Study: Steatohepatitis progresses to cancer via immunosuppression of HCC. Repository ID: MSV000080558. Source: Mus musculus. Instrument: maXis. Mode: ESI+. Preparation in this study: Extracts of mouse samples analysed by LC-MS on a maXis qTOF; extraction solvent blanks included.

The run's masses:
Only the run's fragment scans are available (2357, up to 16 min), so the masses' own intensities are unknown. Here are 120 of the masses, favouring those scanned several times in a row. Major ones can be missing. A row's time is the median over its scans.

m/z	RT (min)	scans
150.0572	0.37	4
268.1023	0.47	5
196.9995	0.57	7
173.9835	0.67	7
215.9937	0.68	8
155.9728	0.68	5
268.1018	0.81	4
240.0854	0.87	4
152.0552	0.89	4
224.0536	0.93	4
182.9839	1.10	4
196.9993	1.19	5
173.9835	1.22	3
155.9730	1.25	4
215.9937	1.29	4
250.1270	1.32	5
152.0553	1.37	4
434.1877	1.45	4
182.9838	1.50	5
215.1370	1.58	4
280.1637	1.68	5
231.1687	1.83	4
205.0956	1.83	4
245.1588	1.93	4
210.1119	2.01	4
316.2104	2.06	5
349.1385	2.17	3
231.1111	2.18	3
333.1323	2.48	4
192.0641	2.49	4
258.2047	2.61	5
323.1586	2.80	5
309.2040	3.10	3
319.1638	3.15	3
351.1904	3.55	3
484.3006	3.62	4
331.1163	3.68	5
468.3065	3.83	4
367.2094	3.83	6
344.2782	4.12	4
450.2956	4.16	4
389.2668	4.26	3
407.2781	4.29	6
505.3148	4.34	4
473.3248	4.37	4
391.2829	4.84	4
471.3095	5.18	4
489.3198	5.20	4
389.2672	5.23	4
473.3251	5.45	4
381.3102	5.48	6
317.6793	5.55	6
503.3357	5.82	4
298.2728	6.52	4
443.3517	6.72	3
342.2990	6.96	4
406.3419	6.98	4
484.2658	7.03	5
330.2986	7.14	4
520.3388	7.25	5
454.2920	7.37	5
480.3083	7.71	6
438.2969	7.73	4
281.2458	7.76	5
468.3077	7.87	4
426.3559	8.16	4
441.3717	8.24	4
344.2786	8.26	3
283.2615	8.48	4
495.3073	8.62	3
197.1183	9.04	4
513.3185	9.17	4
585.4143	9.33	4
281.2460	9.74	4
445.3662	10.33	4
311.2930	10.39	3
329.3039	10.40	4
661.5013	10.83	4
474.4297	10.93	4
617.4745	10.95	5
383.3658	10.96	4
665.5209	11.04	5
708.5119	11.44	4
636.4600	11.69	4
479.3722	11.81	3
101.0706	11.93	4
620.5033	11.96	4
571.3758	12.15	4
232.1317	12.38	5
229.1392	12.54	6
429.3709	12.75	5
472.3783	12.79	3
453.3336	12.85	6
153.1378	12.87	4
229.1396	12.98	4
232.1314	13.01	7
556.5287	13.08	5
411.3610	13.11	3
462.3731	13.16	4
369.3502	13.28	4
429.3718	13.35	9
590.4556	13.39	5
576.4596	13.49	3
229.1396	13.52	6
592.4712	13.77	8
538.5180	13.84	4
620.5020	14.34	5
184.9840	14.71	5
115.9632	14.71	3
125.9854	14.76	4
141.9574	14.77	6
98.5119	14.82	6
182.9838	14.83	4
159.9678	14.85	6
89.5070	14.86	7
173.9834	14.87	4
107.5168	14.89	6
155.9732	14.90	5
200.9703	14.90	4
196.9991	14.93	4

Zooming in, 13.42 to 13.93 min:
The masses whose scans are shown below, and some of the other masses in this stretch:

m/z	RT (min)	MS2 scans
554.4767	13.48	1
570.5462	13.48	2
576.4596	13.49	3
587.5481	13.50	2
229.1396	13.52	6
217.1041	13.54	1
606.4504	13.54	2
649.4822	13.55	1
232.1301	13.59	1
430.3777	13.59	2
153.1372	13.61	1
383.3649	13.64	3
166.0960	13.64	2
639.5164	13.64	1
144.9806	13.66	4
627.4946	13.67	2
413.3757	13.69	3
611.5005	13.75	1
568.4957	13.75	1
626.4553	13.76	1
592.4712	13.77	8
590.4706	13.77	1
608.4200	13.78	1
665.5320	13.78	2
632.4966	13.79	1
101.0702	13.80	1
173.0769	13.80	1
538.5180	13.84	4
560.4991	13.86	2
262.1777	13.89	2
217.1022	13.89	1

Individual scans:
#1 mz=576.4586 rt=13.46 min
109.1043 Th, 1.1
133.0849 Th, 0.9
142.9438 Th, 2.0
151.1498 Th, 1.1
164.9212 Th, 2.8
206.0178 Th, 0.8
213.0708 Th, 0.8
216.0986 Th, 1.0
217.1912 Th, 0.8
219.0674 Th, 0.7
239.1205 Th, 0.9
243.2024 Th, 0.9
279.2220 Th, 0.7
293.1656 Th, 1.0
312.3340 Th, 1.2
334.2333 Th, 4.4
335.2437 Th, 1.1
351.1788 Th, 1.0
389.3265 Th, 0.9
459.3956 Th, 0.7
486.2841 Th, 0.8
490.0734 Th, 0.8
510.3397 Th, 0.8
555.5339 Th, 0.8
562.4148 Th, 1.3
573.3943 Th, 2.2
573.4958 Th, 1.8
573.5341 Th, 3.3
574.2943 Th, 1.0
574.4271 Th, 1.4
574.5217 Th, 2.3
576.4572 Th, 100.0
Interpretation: Best ion formula, uncertain: C33H63NNaO5+. Another ion of the same compound would help confirm this.

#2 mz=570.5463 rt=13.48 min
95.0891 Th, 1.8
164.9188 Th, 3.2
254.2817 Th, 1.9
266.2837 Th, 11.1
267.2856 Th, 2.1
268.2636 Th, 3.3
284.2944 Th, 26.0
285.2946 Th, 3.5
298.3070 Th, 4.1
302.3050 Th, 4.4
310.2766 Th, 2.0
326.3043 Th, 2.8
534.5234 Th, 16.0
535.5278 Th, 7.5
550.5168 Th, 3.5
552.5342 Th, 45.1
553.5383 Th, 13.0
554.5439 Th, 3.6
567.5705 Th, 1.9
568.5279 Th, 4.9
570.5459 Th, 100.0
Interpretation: Tentatively the lipid Cer 35:0;O3 (C35H71NO4, [M+H]+). Estimated probability 0.51.
Peak assignments: 570.5459 = C35H72NO4+ precursor; 552.5342 = C35H70NO3+ (H2O lost); 534.5234 = C35H68NO2+ (2 H2O lost); 326.3043 = C20H40NO2+; 302.3050 = C18H40NO2+; 298.3070 = C19H40NO+; 284.2944 = C18H38NO+; 266.2837 = C18H36N+; 254.2817 = C17H36N+

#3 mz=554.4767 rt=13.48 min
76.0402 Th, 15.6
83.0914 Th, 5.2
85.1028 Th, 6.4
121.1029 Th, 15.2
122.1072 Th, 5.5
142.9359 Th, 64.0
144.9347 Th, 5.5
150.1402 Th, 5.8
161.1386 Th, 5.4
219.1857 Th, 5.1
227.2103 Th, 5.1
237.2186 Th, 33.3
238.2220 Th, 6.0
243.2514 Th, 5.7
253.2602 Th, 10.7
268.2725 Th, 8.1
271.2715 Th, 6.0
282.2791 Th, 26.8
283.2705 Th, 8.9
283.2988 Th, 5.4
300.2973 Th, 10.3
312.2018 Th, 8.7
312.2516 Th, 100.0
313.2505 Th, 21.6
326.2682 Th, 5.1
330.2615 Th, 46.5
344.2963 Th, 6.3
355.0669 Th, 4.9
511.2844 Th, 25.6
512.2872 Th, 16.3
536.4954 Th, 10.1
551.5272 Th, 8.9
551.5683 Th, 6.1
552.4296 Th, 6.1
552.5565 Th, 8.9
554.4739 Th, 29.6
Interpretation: Best ion formula, uncertain: C33H64NO5+.

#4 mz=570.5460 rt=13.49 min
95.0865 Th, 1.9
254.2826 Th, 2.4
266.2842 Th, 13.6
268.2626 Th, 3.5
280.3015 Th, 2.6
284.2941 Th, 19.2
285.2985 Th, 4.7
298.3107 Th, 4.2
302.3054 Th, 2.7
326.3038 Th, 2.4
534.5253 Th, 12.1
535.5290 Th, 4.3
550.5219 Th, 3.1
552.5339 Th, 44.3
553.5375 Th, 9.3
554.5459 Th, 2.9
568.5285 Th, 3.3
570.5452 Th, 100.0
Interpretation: Tentatively the lipid Cer 35:0;O3 (C35H71NO4, [M+H]+). Estimated probability 0.51.
Peak assignments: 570.5452 = C35H72NO4+ precursor; 552.5339 = C35H70NO3+ (H2O lost); 326.3038 = C20H40NO2+; 284.2941 = C18H38NO+; 268.2626 = C17H34NO+; 254.2826 = C17H36N+

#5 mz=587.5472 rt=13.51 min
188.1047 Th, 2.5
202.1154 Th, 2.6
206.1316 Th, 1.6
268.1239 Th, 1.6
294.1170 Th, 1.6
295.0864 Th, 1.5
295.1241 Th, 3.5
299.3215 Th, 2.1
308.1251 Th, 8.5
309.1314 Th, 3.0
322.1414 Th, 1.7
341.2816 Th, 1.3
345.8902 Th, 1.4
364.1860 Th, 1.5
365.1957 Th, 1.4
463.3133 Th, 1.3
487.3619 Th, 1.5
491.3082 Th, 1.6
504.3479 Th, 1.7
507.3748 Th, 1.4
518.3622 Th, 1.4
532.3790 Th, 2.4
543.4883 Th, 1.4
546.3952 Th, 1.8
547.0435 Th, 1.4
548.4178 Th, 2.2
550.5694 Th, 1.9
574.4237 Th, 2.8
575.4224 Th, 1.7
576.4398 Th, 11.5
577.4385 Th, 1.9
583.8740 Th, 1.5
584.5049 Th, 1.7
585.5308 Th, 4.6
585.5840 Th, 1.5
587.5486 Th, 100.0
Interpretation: Composition C36H72N2NaO2+; not identified further. Another ion of the same compound would help confirm this.

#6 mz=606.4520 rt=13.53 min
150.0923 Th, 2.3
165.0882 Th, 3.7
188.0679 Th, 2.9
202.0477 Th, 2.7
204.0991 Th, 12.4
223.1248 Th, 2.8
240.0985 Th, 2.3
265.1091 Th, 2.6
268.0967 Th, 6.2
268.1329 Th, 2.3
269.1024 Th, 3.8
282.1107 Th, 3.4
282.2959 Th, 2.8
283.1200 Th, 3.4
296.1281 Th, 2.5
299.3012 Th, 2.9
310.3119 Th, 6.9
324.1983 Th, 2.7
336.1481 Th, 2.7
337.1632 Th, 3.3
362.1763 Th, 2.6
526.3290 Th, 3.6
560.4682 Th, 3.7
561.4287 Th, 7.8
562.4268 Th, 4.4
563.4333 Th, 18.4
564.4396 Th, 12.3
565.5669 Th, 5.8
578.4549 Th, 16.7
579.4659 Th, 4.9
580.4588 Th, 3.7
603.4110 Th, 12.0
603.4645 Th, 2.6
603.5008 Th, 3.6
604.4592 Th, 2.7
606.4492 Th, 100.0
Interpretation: Precursor loses CO to 578.4549, C2H2O to 564.4396, CH3NO to 561.4287.

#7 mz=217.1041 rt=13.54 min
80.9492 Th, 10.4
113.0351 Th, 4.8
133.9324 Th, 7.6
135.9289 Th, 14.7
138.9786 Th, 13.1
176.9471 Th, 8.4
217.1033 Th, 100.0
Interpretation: Likely inorganic or metal-containing ion. A better scan would help confirm this. Estimated probability 0.78.

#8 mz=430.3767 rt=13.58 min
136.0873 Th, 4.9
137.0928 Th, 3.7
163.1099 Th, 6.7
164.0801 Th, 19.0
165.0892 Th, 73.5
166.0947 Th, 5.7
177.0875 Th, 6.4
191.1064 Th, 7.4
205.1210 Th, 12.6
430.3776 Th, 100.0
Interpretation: Best ion formula, uncertain: C29H49O2+. The selected precursor is its M+1 isotope peak. Estimated probability 0.75.

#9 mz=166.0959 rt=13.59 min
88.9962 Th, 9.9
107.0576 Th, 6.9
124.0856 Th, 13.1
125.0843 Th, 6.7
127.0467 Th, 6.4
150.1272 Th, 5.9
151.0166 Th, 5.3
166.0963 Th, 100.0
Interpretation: Best ion formula, uncertain: C8H12N3O+. A better scan would help confirm this.

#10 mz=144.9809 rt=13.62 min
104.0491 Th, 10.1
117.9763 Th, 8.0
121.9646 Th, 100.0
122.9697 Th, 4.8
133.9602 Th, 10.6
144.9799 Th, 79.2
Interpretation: Likely inorganic or metal-containing ion. Estimated probability 0.80.

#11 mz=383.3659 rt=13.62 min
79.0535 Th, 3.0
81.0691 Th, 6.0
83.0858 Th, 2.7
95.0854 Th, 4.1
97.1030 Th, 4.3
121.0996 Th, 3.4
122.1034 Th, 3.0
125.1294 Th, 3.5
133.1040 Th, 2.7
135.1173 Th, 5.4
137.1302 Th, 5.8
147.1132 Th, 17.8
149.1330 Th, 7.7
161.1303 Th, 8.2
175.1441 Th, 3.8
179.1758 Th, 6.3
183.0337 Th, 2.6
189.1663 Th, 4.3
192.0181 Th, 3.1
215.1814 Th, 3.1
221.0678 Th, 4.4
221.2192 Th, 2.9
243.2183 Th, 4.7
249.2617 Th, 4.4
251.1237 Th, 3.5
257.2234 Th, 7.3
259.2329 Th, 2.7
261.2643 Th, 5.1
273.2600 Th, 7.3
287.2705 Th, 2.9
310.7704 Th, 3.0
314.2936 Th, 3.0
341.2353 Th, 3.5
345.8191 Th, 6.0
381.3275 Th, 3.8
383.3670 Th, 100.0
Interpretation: Best ion formula, uncertain: C28H47+.

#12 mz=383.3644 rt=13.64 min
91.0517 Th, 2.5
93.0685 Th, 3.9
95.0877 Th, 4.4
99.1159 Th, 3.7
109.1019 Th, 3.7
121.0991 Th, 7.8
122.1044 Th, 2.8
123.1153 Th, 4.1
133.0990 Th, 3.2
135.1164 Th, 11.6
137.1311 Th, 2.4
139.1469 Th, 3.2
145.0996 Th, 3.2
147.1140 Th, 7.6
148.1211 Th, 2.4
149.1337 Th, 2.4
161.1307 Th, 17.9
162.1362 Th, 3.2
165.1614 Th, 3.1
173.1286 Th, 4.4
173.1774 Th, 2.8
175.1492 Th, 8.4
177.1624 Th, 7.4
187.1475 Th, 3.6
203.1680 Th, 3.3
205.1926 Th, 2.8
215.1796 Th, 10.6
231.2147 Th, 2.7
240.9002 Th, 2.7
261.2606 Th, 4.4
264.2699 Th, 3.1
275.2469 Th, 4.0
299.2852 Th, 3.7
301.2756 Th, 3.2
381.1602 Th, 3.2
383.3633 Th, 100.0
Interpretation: Best ion formula, uncertain: C28H47+. A better scan would help confirm this.

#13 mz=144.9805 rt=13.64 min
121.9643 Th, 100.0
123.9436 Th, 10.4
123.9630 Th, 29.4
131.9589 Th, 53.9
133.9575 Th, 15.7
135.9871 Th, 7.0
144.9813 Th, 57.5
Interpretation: Likely inorganic or metal-containing ion. Estimated probability 0.80.

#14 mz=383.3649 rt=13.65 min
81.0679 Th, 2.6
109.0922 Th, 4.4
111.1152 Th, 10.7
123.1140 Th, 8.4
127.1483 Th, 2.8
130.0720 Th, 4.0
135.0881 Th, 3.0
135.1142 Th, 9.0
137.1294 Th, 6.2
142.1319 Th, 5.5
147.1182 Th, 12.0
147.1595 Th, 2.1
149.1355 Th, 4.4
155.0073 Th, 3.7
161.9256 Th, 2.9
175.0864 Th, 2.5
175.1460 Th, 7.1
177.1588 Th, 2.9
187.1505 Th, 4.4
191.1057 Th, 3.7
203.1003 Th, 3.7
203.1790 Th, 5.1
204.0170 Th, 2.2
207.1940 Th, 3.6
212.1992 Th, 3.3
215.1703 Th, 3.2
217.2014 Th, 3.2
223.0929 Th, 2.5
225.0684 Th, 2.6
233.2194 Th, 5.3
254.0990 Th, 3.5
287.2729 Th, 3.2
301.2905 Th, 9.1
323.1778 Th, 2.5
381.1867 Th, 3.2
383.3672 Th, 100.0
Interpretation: Best ion formula, uncertain: C28H47+. A better scan would help confirm this.

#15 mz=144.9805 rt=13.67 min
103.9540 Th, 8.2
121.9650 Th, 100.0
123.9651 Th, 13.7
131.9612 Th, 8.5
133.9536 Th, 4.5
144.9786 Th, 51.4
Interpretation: Likely inorganic or metal-containing ion. Estimated probability 0.80.

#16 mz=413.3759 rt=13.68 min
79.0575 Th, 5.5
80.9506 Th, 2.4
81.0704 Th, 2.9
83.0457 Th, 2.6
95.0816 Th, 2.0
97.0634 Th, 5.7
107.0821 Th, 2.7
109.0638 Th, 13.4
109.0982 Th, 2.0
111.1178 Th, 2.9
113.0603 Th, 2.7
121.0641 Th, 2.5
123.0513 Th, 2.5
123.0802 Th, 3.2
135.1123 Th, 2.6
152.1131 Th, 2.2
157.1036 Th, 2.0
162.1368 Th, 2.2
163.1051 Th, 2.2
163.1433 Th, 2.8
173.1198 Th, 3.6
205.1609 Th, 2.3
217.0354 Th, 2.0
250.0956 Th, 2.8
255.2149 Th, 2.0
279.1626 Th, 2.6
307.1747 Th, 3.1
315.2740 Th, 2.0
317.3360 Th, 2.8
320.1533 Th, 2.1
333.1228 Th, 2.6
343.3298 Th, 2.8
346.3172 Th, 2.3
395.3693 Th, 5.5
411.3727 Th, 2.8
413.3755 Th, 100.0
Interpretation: Composition C29H49O+; not identified further.

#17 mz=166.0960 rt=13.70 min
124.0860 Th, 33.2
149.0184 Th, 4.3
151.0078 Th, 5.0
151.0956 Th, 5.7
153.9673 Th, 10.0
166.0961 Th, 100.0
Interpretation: Best ion formula, uncertain: C8H12N3O+. A better scan would help confirm this. Estimated probability 0.75.
Peak assignments: 166.0961 = C8H12N3O+ precursor; 124.0860 = C6H10N3+ (C2H2O lost)
Ranked candidates for C8H11N3O [M+H]+: N-(4,6-dimethylpyrimidin-2-yl)acetamide, CC(=O)Nc1nc(C)cc(C)n1, p=0.13; none of these, p=0.87

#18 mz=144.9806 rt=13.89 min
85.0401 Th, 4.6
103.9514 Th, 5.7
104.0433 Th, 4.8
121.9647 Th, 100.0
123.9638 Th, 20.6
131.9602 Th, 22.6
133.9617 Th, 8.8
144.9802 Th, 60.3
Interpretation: Likely inorganic or metal-containing ion. Estimated probability 0.80.

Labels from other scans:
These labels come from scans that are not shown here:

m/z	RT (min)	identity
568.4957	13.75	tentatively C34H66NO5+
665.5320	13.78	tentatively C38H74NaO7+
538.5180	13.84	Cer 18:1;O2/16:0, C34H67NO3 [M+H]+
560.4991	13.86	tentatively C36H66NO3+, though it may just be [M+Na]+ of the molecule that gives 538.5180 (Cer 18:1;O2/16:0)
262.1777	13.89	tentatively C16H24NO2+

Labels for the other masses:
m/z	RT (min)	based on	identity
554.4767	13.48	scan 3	tentatively C33H64NO5+
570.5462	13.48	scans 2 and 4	tentatively Cer 35:0;O3, C35H71NO4 [M+H]+
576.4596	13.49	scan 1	tentatively C33H63NNaO5+
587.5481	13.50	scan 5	probably C36H72N2NaO2+
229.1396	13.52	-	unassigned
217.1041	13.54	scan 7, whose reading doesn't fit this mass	unassigned
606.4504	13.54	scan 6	unassigned
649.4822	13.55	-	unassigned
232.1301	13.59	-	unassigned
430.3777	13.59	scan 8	perhaps an isotope peak of C29H49O2+
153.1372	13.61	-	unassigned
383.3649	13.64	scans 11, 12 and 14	tentatively C28H47+
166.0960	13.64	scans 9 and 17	tentatively C8H12N3O+
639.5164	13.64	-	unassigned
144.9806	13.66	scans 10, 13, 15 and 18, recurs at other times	probably an inorganic or metal-containing ion (perhaps background, or a peak's tail)
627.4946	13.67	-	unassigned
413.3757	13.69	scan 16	probably C29H49O+
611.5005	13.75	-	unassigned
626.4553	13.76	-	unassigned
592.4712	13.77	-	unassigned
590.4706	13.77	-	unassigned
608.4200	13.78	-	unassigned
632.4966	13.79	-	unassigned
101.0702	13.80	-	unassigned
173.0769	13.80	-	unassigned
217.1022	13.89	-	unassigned